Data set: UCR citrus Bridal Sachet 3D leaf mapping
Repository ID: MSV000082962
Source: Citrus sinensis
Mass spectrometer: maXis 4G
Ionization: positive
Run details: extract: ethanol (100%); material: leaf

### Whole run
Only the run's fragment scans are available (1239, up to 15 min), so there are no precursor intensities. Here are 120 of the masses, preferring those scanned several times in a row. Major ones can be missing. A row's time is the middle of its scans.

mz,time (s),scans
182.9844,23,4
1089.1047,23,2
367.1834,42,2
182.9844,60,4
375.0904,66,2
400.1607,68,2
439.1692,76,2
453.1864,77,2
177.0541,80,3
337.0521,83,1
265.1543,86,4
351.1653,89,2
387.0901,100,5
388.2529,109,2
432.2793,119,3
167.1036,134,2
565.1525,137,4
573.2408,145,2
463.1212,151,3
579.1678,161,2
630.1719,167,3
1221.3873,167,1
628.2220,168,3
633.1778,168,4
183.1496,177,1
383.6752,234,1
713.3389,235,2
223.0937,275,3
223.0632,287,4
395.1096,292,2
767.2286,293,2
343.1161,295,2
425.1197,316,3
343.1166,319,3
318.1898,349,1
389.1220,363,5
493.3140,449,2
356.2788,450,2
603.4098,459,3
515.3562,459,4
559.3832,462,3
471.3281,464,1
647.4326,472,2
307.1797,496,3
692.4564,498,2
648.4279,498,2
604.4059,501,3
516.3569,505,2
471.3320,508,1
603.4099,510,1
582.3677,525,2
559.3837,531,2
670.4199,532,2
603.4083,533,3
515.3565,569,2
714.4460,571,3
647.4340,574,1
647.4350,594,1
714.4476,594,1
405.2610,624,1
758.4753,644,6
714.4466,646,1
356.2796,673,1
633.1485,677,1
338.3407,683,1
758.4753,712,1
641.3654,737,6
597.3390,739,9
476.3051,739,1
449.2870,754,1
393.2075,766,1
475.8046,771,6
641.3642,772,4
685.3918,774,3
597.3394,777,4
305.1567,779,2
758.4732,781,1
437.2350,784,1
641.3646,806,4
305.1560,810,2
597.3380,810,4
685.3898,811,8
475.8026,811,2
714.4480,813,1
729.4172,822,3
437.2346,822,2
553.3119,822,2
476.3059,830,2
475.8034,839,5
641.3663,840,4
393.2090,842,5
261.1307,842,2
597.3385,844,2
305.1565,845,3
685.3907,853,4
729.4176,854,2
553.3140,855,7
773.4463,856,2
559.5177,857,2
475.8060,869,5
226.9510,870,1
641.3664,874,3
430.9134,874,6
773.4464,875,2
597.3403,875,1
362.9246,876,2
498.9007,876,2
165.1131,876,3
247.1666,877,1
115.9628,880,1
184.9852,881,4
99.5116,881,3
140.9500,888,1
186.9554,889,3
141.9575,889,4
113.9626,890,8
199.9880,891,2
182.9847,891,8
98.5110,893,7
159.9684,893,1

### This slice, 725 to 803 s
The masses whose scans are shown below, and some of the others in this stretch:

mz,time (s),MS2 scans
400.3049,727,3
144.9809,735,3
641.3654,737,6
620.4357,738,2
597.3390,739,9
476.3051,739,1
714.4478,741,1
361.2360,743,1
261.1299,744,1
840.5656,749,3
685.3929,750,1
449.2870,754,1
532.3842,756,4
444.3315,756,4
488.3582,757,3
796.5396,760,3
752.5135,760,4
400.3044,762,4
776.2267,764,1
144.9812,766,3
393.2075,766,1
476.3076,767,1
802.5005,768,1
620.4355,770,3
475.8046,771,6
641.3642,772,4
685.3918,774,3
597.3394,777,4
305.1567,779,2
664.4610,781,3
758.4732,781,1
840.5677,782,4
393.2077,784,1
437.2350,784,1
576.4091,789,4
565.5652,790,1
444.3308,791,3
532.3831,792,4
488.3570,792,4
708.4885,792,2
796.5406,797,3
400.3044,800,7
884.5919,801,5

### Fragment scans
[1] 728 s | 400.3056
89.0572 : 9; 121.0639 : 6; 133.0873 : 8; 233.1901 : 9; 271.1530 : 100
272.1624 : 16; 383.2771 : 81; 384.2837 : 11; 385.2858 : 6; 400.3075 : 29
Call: [M+NH4]+ of C22H38O5; best candidate, uncertain: Triton X-45(n=4), CC(C)(C)CC(C)(C)c1ccc(OCCOCCOCCOCCO)cc1. Confidence 0.67. Class: Benzene and substituted derivatives.
Candidates for C22H38O5 [M+NH4]+, with the chance of each:
- Triton X-45(n=4), CC(C)(C)CC(C)(C)c1ccc(OCCOCCOCCOCCO)cc1 0.67
- CCCCCC(C)(C)c1ccc(OCCOCCOCCOCCO)cc1 0.03
- none of these 0.30
Fragment ions:
- 271.1530: C14H23O5+
- 383.2771: C22H39O5+ (NH3 lost)
- 400.3075: C22H42NO5+ precursor

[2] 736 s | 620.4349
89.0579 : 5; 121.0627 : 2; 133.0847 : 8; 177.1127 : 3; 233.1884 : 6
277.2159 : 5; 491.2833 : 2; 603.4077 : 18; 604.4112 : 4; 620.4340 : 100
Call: [M+NH4]+ of C32H58O10; best candidate, uncertain: Igepal CA, CC(C)(C)CC(C)(C)c1ccc(OCCOCCOCCOCCOCCOCCOCCOCCOCCO)cc1. Confidence 0.60. Class: Benzene and substituted derivatives.
Candidates for C32H58O10 [M+NH4]+, with the chance of each:
- Igepal CA, CC(C)(C)CC(C)(C)c1ccc(OCCOCCOCCOCCOCCOCCOCCOCCOCCO)cc1 0.60
- CCCCCCCCc1ccc(OCCOCCOCCOCCOCCOCCOCCOCCOCCO)cc1 0.13
- none of these 0.27
Fragment ions:
- 89.0579: C4H9O2+
- 133.0847: C6H13O3+
- 277.2159: C18H29O2+
- 491.2833: C24H43O10+
- 603.4077: C32H59O10+ (NH3 lost)
- 620.4340: C32H62NO10+ precursor

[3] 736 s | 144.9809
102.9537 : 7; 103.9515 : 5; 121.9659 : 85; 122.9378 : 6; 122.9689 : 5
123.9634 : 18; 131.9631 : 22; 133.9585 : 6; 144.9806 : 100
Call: Reads as inorganic or metal-containing ion. Confidence 0.80.

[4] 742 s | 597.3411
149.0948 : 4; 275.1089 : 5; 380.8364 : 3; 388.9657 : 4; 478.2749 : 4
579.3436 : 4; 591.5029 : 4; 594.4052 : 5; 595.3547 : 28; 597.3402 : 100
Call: Composition C30H54KO9+; not identified further. Another ion of the same compound would help confirm this.

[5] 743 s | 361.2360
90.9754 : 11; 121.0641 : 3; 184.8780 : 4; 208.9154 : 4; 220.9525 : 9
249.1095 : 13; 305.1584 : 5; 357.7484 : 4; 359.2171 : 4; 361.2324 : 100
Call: Ion formula probably C20H34NaO4+. A better scan would help confirm this.

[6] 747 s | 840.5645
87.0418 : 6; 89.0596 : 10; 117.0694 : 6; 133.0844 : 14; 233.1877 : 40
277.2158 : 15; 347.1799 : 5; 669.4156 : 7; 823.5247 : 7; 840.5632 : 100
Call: Ion formula probably C42H82NO15+. The call may need more than this one scan. Confidence 0.55.
Candidates for C42H78O15 [M+NH4]+, with the chance of each:
- Triton X-100.14, CC(C)(C)CC(C)(C)c1ccc(OCCOCCOCCOCCOCCOCCOCCOCCOCCOCCOCCOCCOCCOCCO)cc1 0.16
- CCCCCCCCc1ccc(OCCOCCOCCOCCOCCOCCOCCOCCOCCOCCOCCOCCOCCOCCO)cc1 0.09
- none of these 0.75
Fragment ions:
- 89.0596: C4H9O2+
- 117.0694: C9H9+
- 133.0844: C6H13O3+
- 277.2158: C18H29O2+
- 347.1799: C27H23+
- 840.5632: C42H82NO15+ precursor

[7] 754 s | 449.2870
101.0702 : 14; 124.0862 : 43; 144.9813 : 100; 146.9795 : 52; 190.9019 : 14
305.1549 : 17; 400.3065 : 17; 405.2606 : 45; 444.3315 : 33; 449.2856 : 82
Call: Composition C24H42NaO6+; not identified further. Another ion of the same compound would help confirm this. Some main peaks are unassigned, so the spectrum may be mixed.

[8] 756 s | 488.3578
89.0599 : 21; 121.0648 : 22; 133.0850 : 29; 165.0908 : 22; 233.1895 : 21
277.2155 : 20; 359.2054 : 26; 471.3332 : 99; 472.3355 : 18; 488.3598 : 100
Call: Likely CC(C)(C)CC(C)(C)c1ccc(OCCOCCOCCOCCOCCOCCO)cc1 (C26H46O7, [M+NH4]+). Confidence 0.76. Class: Benzene and substituted derivatives.
Candidates for C26H46O7 [M+NH4]+, with the chance of each:
- CC(C)(C)CC(C)(C)c1ccc(OCCOCCOCCOCCOCCOCCO)cc1 0.76
- none of these 0.24
Fragment ions:
- 359.2054: C18H31O7+ (*c1ccc(OCCOCCOCCOCCOCCOCCO)cc1)
- 471.3332: C26H47O7+ (NH3 lost)
- 488.3598: C26H50NO7+ precursor

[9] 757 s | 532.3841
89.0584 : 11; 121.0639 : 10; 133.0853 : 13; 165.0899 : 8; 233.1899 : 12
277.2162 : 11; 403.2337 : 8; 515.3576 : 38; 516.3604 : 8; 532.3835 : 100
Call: Likely CC(C)(C)CC(C)(C)c1ccc(OCCOCCOCCOCCOCCOCCOCCO)cc1 (C28H50O8, [M+NH4]+). Confidence 0.76. Class: Benzene and substituted derivatives.
Candidates for C28H50O8 [M+NH4]+, with the chance of each:
- CC(C)(C)CC(C)(C)c1ccc(OCCOCCOCCOCCOCCOCCOCCO)cc1 0.76
- CCCCCC(C)(C)c1ccc(OCCOCCOCCOCCOCCOCCOCCO)cc1 0.04
- none of these 0.20
Fragment ions:
- 277.2162: C18H29O2+ (*CCOCCOc1ccc(C(C)(C)CC(C)(C)C)cc1)
- 403.2337: C20H35O8+ (*c1ccc(OCCOCCOCCOCCOCCOCCOCCO)cc1)
- 515.3576: C28H51O8+ (NH3 lost)
- 532.3835: C28H54NO8+ precursor

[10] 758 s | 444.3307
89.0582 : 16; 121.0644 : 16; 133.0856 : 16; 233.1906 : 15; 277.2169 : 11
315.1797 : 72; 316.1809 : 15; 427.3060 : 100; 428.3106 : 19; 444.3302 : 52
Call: Likely CC(C)(C)CC(C)(C)c1ccc(OCCOCCOCCOCCOCCO)cc1 (C24H42O6, [M+NH4]+). Confidence 0.74. Class: Benzene and substituted derivatives.
Candidates for C24H42O6 [M+NH4]+, with the chance of each:
- CC(C)(C)CC(C)(C)c1ccc(OCCOCCOCCOCCOCCO)cc1 0.74
- CCCCCC(C)(C)c1ccc(OCCOCCOCCOCCOCCO)cc1 0.05
- none of these 0.21
Fragment ions:
- 315.1797: C16H27O6+ (*c1ccc(OCCOCCOCCOCCOCCO)cc1)
- 427.3060: C24H43O6+ (NH3 lost)
- 444.3302: C24H46NO6+ precursor

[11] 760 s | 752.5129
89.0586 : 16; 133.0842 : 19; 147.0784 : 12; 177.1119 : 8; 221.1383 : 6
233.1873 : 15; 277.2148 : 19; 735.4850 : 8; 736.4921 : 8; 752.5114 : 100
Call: Tentatively CC(C)(C)CC(C)(C)c1ccc(OCCOCCOCCOCCOCCOCCOCCOCCOCCOCCOCCOCCO)cc1 or a related isomer (C38H70O13, [M+NH4]+). Confidence 0.52.
Candidates for C38H70O13 [M+NH4]+, with the chance of each:
- CC(C)(C)CC(C)(C)c1ccc(OCCOCCOCCOCCOCCOCCOCCOCCOCCOCCOCCOCCO)cc1 0.46
- CCCCCCCCc1ccc(OCCOCCOCCOCCOCCOCCOCCOCCOCCOCCOCCOCCO)cc1 0.12
- none of these 0.42
Fragment ions:
- 89.0586: C4H9O2+
- 133.0842: C6H13O3+
- 147.0784: C10H11O+
- 221.1383: C10H21O5+
- 277.2148: C18H29O2+
- 735.4850: C38H71O13+ (NH3 lost)
- 752.5114: C38H74NO13+ precursor

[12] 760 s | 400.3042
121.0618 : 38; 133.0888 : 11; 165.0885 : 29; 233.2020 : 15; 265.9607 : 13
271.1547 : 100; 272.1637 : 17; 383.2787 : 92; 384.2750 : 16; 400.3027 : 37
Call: [M+NH4]+ of C22H38O5; best candidate, uncertain: Triton X-45(n=4), CC(C)(C)CC(C)(C)c1ccc(OCCOCCOCCOCCO)cc1. Confidence 0.52. Class: Benzene and substituted derivatives. A better scan would help confirm this.
Candidates for C22H38O5 [M+NH4]+, with the chance of each:
- Triton X-45(n=4), CC(C)(C)CC(C)(C)c1ccc(OCCOCCOCCOCCO)cc1 0.52
- none of these 0.48
Fragment ions:
- 271.1547: C14H23O5+
- 383.2787: C22H39O5+ (NH3 lost)
- 384.2750: C21H38NO5+ (CH4 lost)
- 400.3027: C22H42NO5+ precursor

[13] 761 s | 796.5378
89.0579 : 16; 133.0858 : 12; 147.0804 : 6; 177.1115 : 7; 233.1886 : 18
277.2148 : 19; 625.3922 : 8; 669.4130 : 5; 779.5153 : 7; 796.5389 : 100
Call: Tentatively Triton X-100.13, CC(C)(C)CC(C)(C)c1ccc(OCCOCCOCCOCCOCCOCCOCCOCCOCCOCCOCCOCCOCCO)cc1 or a related isomer (C40H74O14, [M+NH4]+). A better scan would help confirm this. Confidence 0.51.
Candidates for C40H74O14 [M+NH4]+, with the chance of each:
- Triton X-100.13, CC(C)(C)CC(C)(C)c1ccc(OCCOCCOCCOCCOCCOCCOCCOCCOCCOCCOCCOCCOCCO)cc1 0.30
- CCCCCCCCc1ccc(OCCOCCOCCOCCOCCOCCOCCOCCOCCOCCOCCOCCOCCO)cc1 0.12
- none of these 0.58
Fragment ions:
- 89.0579: C4H9O2+
- 133.0858: C6H13O3+
- 147.0804: C10H11O+
- 277.2148: C18H29O2+
- 779.5153: C40H75O14+ (NH3 lost)
- 796.5389: C40H78NO14+ precursor

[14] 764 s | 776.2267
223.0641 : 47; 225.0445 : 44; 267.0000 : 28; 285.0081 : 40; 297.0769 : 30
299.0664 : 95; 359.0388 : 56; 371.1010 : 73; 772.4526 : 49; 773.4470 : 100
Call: Reads as siloxane background ion. A better scan would help confirm this. Confidence 0.93.

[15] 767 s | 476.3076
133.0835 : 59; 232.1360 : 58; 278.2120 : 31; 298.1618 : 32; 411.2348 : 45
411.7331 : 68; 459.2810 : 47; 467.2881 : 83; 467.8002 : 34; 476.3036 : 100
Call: Ion formula probably C20H46NO11+. A better scan would help confirm this. Some main peaks are unassigned, so the spectrum may be mixed.

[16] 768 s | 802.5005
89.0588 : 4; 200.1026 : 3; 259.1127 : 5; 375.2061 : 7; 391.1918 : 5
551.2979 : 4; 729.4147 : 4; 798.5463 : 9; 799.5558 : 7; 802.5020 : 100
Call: Small ions: 89.0588 C4H9O2+. Often a marker: 89.0588 (polyethylene glycol unit); isomers are possible. Formula: undetermined. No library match.

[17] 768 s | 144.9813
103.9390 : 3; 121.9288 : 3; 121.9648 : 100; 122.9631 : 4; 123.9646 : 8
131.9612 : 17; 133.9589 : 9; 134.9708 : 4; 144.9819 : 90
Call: Reads as inorganic or metal-containing ion. Confidence 0.80.

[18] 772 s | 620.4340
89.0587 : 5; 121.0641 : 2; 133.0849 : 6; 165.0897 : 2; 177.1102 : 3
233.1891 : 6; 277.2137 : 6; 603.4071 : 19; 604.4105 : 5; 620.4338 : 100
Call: [M+NH4]+ of C32H58O10; best candidate, uncertain: Igepal CA, CC(C)(C)CC(C)(C)c1ccc(OCCOCCOCCOCCOCCOCCOCCOCCOCCO)cc1. Confidence 0.60. Class: Benzene and substituted derivatives.
Candidates for C32H58O10 [M+NH4]+, with the chance of each:
- Igepal CA, CC(C)(C)CC(C)(C)c1ccc(OCCOCCOCCOCCOCCOCCOCCOCCOCCO)cc1 0.60
- CCCCCCCCc1ccc(OCCOCCOCCOCCOCCOCCOCCOCCOCCO)cc1 0.13
- none of these 0.27
Fragment ions:
- 89.0587: C4H9O2+
- 133.0849: C6H13O3+
- 277.2137: C18H29O2+
- 603.4071: C32H59O10+ (NH3 lost)
- 620.4338: C32H62NO10+ precursor

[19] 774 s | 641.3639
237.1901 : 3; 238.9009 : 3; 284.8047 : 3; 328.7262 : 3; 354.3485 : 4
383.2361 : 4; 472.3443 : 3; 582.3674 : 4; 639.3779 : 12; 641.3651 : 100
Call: Composition C32H58KO10+; not identified further. Another ion of the same compound would help confirm this.

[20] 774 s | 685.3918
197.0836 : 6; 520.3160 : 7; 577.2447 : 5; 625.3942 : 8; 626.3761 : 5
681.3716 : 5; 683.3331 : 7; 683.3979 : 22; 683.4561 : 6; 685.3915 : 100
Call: Composition C34H62KO11+; not identified further. Another ion of the same compound would help confirm this.

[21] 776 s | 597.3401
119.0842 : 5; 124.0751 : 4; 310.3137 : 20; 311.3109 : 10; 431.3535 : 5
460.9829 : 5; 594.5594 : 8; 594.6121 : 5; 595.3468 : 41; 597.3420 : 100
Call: Composition C30H54KO9+; not identified further. Another ion of the same compound would help confirm this.

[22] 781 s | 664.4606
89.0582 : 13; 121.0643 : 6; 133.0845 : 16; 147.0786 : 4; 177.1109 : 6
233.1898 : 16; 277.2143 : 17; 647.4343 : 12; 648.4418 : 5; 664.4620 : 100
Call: [M+NH4]+ of C34H62O11; best candidate, uncertain: Oxtoxynol-10, CC(C)(C)CC(C)(C)c1ccc(OCCOCCOCCOCCOCCOCCOCCOCCOCCOCCO)cc1. Confidence 0.58. Class: Benzene and substituted derivatives.
Candidates for C34H62O11 [M+NH4]+, with the chance of each:
- Oxtoxynol-10, CC(C)(C)CC(C)(C)c1ccc(OCCOCCOCCOCCOCCOCCOCCOCCOCCOCCO)cc1 0.58
- CCCCCCCCc1ccc(OCCOCCOCCOCCOCCOCCOCCOCCOCCOCCO)cc1 0.10
- CCCCCC(C)(C)c1ccc(OCCOCCOCCOCCOCCOCCOCCOCCOCCOCCO)cc1 0.04
- none of these 0.28
Fragment ions:
- 89.0582: C4H9O2+
- 133.0845: C6H13O3+
- 147.0786: C10H11O+
- 277.2143: C18H29O2+
- 647.4343: C34H63O11+ (NH3 lost)
- 664.4620: C34H66NO11+ precursor

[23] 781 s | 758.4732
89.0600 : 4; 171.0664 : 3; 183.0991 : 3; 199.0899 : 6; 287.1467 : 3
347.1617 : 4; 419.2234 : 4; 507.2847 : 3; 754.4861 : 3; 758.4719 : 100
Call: Composition C32H72NO18+; not identified further. Another ion of the same compound would help confirm this.

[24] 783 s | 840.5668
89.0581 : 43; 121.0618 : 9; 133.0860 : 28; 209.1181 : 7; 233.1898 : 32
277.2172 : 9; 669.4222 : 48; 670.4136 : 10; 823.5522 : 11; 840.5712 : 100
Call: Ion formula probably C42H82NO15+. Confidence 0.60.
Candidates for C42H78O15 [M+NH4]+, with the chance of each:
- CCCCCCCCc1ccc(OCCOCCOCCOCCOCCOCCOCCOCCOCCOCCOCCOCCOCCOCCO)cc1 0.12
- Triton X-100.14, CC(C)(C)CC(C)(C)c1ccc(OCCOCCOCCOCCOCCOCCOCCOCCOCCOCCOCCOCCOCCOCCO)cc1 0.08
- none of these 0.80
Fragment ions:
- 89.0581: C4H9O2+
- 133.0860: C6H13O3+
- 209.1181: C12H17O3+
- 277.2172: C18H29O2+
- 840.5712: C42H82NO15+ precursor

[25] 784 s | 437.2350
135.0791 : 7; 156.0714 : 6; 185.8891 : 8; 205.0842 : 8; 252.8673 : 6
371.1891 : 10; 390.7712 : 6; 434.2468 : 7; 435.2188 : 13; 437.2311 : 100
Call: Composition C18H38NaO10+; not identified further. Another ion of the same compound would help confirm this.

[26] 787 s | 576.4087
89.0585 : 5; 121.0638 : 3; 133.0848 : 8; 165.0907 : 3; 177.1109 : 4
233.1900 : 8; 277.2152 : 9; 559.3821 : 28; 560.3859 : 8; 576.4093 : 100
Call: Likely Anapoe-X-114, CC(C)(C)CC(C)(C)c1ccc(OCCOCCOCCOCCOCCOCCOCCOCCO)cc1 (C30H54O9, [M+NH4]+). Confidence 0.75. Class: Benzene and substituted derivatives.
Candidates for C30H54O9 [M+NH4]+, with the chance of each:
- Anapoe-X-114, CC(C)(C)CC(C)(C)c1ccc(OCCOCCOCCOCCOCCOCCOCCOCCO)cc1 0.75
- CCCCCCCCc1ccc(OCCOCCOCCOCCOCCOCCOCCOCCO)cc1 0.04
- none of these 0.21
Fragment ions:
- 89.0585: C4H9O2+ (*CCOCCO)
- 133.0848: C6H13O3+ (*CCOCCOCCO)
- 277.2152: C18H29O2+ (*CCOCCOc1ccc(C(C)(C)CC(C)(C)C)cc1)
- 559.3821: C30H55O9+ (NH3 lost)
- 576.4093: C30H58NO9+ precursor

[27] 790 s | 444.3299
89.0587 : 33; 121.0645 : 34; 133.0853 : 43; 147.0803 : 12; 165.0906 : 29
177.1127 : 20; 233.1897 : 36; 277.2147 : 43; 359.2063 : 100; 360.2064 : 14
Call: Composition C24H46NO6+; not identified further. Confidence 0.97. Class: Benzene and substituted derivatives. A better scan would help confirm this.
Fragment ions:
- 147.0803: C10H11O+

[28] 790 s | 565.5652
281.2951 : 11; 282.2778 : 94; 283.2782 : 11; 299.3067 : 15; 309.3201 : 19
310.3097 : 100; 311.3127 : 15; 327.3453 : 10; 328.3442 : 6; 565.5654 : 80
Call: [M+H]+ of C36H72N2O2; probably N-[2-(hexadecanoylamino)ethyl]octadecanamide, CCCCCCCCCCCCCCCCCC(=O)NCCNC(=O)CCCCCCCCCCCCCCC or a near isomer. Confidence 0.71.
Fragment ions:
- 281.2951: C18H37N2+
- 282.2778: C18H36NO+
- 299.3067: C18H39N2O+
- 310.3097: C20H40NO+
- 565.5654: C36H73N2O2+ precursor

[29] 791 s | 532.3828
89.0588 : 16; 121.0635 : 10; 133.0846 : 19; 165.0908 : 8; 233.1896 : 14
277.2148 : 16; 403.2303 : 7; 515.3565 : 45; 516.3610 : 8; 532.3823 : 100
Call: Likely CC(C)(C)CC(C)(C)c1ccc(OCCOCCOCCOCCOCCOCCOCCO)cc1 (C28H50O8, [M+NH4]+). Confidence 0.75. Class: Benzene and substituted derivatives.
Candidates for C28H50O8 [M+NH4]+, with the chance of each:
- CC(C)(C)CC(C)(C)c1ccc(OCCOCCOCCOCCOCCOCCOCCO)cc1 0.75
- CCCCCC(C)(C)c1ccc(OCCOCCOCCOCCOCCOCCOCCO)cc1 0.04
- none of these 0.21
Fragment ions:
- 277.2148: C18H29O2+ (*CCOCCOc1ccc(C(C)(C)CC(C)(C)C)cc1)
- 403.2303: C20H35O8+ (*c1ccc(OCCOCCOCCOCCOCCOCCOCCO)cc1)
- 515.3565: C28H51O8+ (NH3 lost)
- 532.3823: C28H54NO8+ precursor

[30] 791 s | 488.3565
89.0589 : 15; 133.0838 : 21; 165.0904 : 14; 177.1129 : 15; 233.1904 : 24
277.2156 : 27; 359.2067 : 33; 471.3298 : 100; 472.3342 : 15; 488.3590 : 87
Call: Likely CC(C)(C)CC(C)(C)c1ccc(OCCOCCOCCOCCOCCOCCO)cc1 (C26H46O7, [M+NH4]+). Confidence 0.76. Class: Benzene and substituted derivatives.
Candidates for C26H46O7 [M+NH4]+, with the chance of each:
- CC(C)(C)CC(C)(C)c1ccc(OCCOCCOCCOCCOCCOCCO)cc1 0.76
- none of these 0.24
Fragment ions:
- 359.2067: C18H31O7+ (*c1ccc(OCCOCCOCCOCCOCCOCCO)cc1)
- 471.3298: C26H47O7+ (NH3 lost)
- 488.3590: C26H50NO7+ precursor

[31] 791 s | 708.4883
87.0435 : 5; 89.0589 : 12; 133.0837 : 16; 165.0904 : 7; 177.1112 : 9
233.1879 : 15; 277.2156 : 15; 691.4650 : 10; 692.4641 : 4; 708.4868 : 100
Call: C36H70NO12+; most likely C36H66O12 as [M+NH4]+. No structure assigned. Confidence 0.95.
Candidates for C36H66O12 [M+NH4]+, with the chance of each:
- Octoxynol-11, CC(C)(C)CC(C)(C)c1ccc(OCCOCCOCCOCCOCCOCCOCCOCCOCCOCCOCCO)cc1 0.51
- CCCCCCCCc1ccc(OCCOCCOCCOCCOCCOCCOCCOCCOCCOCCOCCO)cc1 0.11
- none of these 0.38
Fragment ions:
- 87.0435: C4H7O2+
- 89.0589: C4H9O2+
- 277.2156: C18H29O2+
- 691.4650: C36H67O12+ (NH3 lost)
- 708.4868: C36H70NO12+ precursor

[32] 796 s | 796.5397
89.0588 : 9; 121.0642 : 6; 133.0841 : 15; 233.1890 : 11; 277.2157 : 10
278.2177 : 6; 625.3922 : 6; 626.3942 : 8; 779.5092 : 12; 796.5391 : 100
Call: Tentatively Triton X-100.13, CC(C)(C)CC(C)(C)c1ccc(OCCOCCOCCOCCOCCOCCOCCOCCOCCOCCOCCOCCOCCO)cc1 or a related isomer (C40H74O14, [M+NH4]+). A better scan would help confirm this. Confidence 0.51.
Candidates for C40H74O14 [M+NH4]+, with the chance of each:
- Triton X-100.13, CC(C)(C)CC(C)(C)c1ccc(OCCOCCOCCOCCOCCOCCOCCOCCOCCOCCOCCOCCOCCO)cc1 0.30
- CCCCCCCCc1ccc(OCCOCCOCCOCCOCCOCCOCCOCCOCCOCCOCCOCCOCCO)cc1 0.12
- none of these 0.58
Fragment ions:
- 89.0588: C4H9O2+
- 133.0841: C6H13O3+
- 277.2157: C18H29O2+
- 779.5092: C40H75O14+ (NH3 lost)
- 796.5391: C40H78NO14+ precursor

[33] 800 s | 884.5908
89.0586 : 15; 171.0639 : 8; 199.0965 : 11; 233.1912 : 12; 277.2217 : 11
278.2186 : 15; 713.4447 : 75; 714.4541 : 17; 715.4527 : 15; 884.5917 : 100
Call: Small ions: 89.0586 C4H9O2+. Often a marker: 89.0586 (polyethylene glycol unit); isomers are possible. Formula: undetermined. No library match.

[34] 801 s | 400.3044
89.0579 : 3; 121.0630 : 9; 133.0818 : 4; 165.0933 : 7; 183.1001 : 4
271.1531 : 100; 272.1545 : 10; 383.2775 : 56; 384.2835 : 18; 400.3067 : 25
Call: [M+NH4]+ of C22H38O5; best candidate, uncertain: Triton X-45(n=4), CC(C)(C)CC(C)(C)c1ccc(OCCOCCOCCOCCO)cc1. Confidence 0.67. Class: Benzene and substituted derivatives.
Candidates for C22H38O5 [M+NH4]+, with the chance of each:
- Triton X-45(n=4), CC(C)(C)CC(C)(C)c1ccc(OCCOCCOCCOCCO)cc1 0.67
- CCCCCC(C)(C)c1ccc(OCCOCCOCCOCCO)cc1 0.03
- none of these 0.30
Fragment ions:
- 271.1531: C14H23O5+
- 383.2775: C22H39O5+ (NH3 lost)

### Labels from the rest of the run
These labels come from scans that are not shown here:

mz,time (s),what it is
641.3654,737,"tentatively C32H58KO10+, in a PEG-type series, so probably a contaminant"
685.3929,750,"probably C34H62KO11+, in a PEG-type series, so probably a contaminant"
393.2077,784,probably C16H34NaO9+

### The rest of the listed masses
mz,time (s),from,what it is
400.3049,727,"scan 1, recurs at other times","tentatively Triton X-45(n=4), C22H38O5 [M+NH4]+, usually a lab contaminant (perhaps background, or a peak's tail)"
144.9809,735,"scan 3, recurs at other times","probably an inorganic or metal-containing ion (perhaps background, or a peak's tail)"
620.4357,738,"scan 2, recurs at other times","tentatively Igepal CA, C32H58O10 [M+NH4]+, usually a lab contaminant (perhaps background, or a peak's tail)"
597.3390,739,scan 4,"probably C30H54KO9+, in a PEG-type series, so probably a contaminant"
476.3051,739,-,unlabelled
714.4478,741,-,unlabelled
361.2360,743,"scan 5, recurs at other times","tentatively C20H34NaO4+ (perhaps background, or a peak's tail)"
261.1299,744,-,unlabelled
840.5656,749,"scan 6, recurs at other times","tentatively C42H82NO15+ (perhaps background, or a peak's tail)"
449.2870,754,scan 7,probably C24H42NaO6+ (the spectrum may be mixed)
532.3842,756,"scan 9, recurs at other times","likely CC(C)(C)CC(C)(C)c1ccc(OCCOCCOCCOCCOCCOCCOCCO)cc1, C28H50O8 [M+NH4]+, usually a lab contaminant (perhaps background, or a peak's tail)"
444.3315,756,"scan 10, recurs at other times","likely CC(C)(C)CC(C)(C)c1ccc(OCCOCCOCCOCCOCCO)cc1, C24H42O6 [M+NH4]+, usually a lab contaminant (perhaps background, or a peak's tail)"
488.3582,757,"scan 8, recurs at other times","likely CC(C)(C)CC(C)(C)c1ccc(OCCOCCOCCOCCOCCOCCO)cc1, C26H46O7 [M+NH4]+, usually a lab contaminant (perhaps background, or a peak's tail)"
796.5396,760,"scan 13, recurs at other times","tentatively Triton X-100.13 or an isomer, C40H74O14 [M+NH4]+, usually a lab contaminant (perhaps background, or a peak's tail)"
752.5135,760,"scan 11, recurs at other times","tentatively CC(C)(C)CC(C)(C)c1ccc(OCCOCCOCCOCCOCCOCCOCCOCCOCCOCCOCCOCCO)cc1 or an isomer, C38H70O13 [M+NH4]+, usually a lab contaminant (perhaps background, or a peak's tail)"
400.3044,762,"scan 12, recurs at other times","tentatively Triton X-45(n=4), C22H38O5 [M+NH4]+, usually a lab contaminant (perhaps background, or a peak's tail)"
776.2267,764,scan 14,probably a siloxane background ion
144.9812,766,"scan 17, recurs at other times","probably an inorganic or metal-containing ion (perhaps background, or a peak's tail)"
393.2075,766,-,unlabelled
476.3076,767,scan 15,tentatively C20H46NO11+ (the spectrum may be mixed)
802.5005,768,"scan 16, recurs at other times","unlabelled (perhaps background, or a peak's tail)"
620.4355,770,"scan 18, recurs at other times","tentatively Igepal CA, C32H58O10 [M+NH4]+, usually a lab contaminant (perhaps background, or a peak's tail)"
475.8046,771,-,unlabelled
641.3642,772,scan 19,"probably C32H58KO10+, in a PEG-type series, so probably a contaminant"
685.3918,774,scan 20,"probably C34H62KO11+, in a PEG-type series, so probably a contaminant"
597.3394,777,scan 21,"probably C30H54KO9+, in a PEG-type series, so probably a contaminant"
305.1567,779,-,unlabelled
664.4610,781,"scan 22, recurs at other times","tentatively Oxtoxynol-10, C34H62O11 [M+NH4]+, usually a lab contaminant (perhaps background, or a peak's tail)"
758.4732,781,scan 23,probably C32H72NO18+
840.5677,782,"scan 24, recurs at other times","tentatively C42H82NO15+ (perhaps background, or a peak's tail)"
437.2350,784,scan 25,probably C18H38NaO10+
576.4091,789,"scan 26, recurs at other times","likely Anapoe-X-114, C30H54O9 [M+NH4]+, usually a lab contaminant (perhaps background, or a peak's tail)"
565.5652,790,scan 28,"likely N-[2-(hexadecanoylamino)ethyl]octadecanamide or an isomer, C36H72N2O2 [M+H]+, usually a lab contaminant"
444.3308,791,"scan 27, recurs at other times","probably C24H46NO6+ (perhaps background, or a peak's tail)"
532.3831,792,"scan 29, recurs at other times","likely CC(C)(C)CC(C)(C)c1ccc(OCCOCCOCCOCCOCCOCCOCCO)cc1, C28H50O8 [M+NH4]+, usually a lab contaminant (perhaps background, or a peak's tail)"
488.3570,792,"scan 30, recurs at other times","likely CC(C)(C)CC(C)(C)c1ccc(OCCOCCOCCOCCOCCOCCO)cc1, C26H46O7 [M+NH4]+, usually a lab contaminant (perhaps background, or a peak's tail)"
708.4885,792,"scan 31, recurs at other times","probably C36H66O12 [M+NH4]+ (perhaps background, or a peak's tail)"
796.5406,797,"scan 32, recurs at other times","tentatively Triton X-100.13 or an isomer, C40H74O14 [M+NH4]+, usually a lab contaminant (perhaps background, or a peak's tail)"
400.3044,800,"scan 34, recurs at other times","tentatively Triton X-45(n=4), C22H38O5 [M+NH4]+, usually a lab contaminant (perhaps background, or a peak's tail)"
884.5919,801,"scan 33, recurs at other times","unlabelled (perhaps background, or a peak's tail)"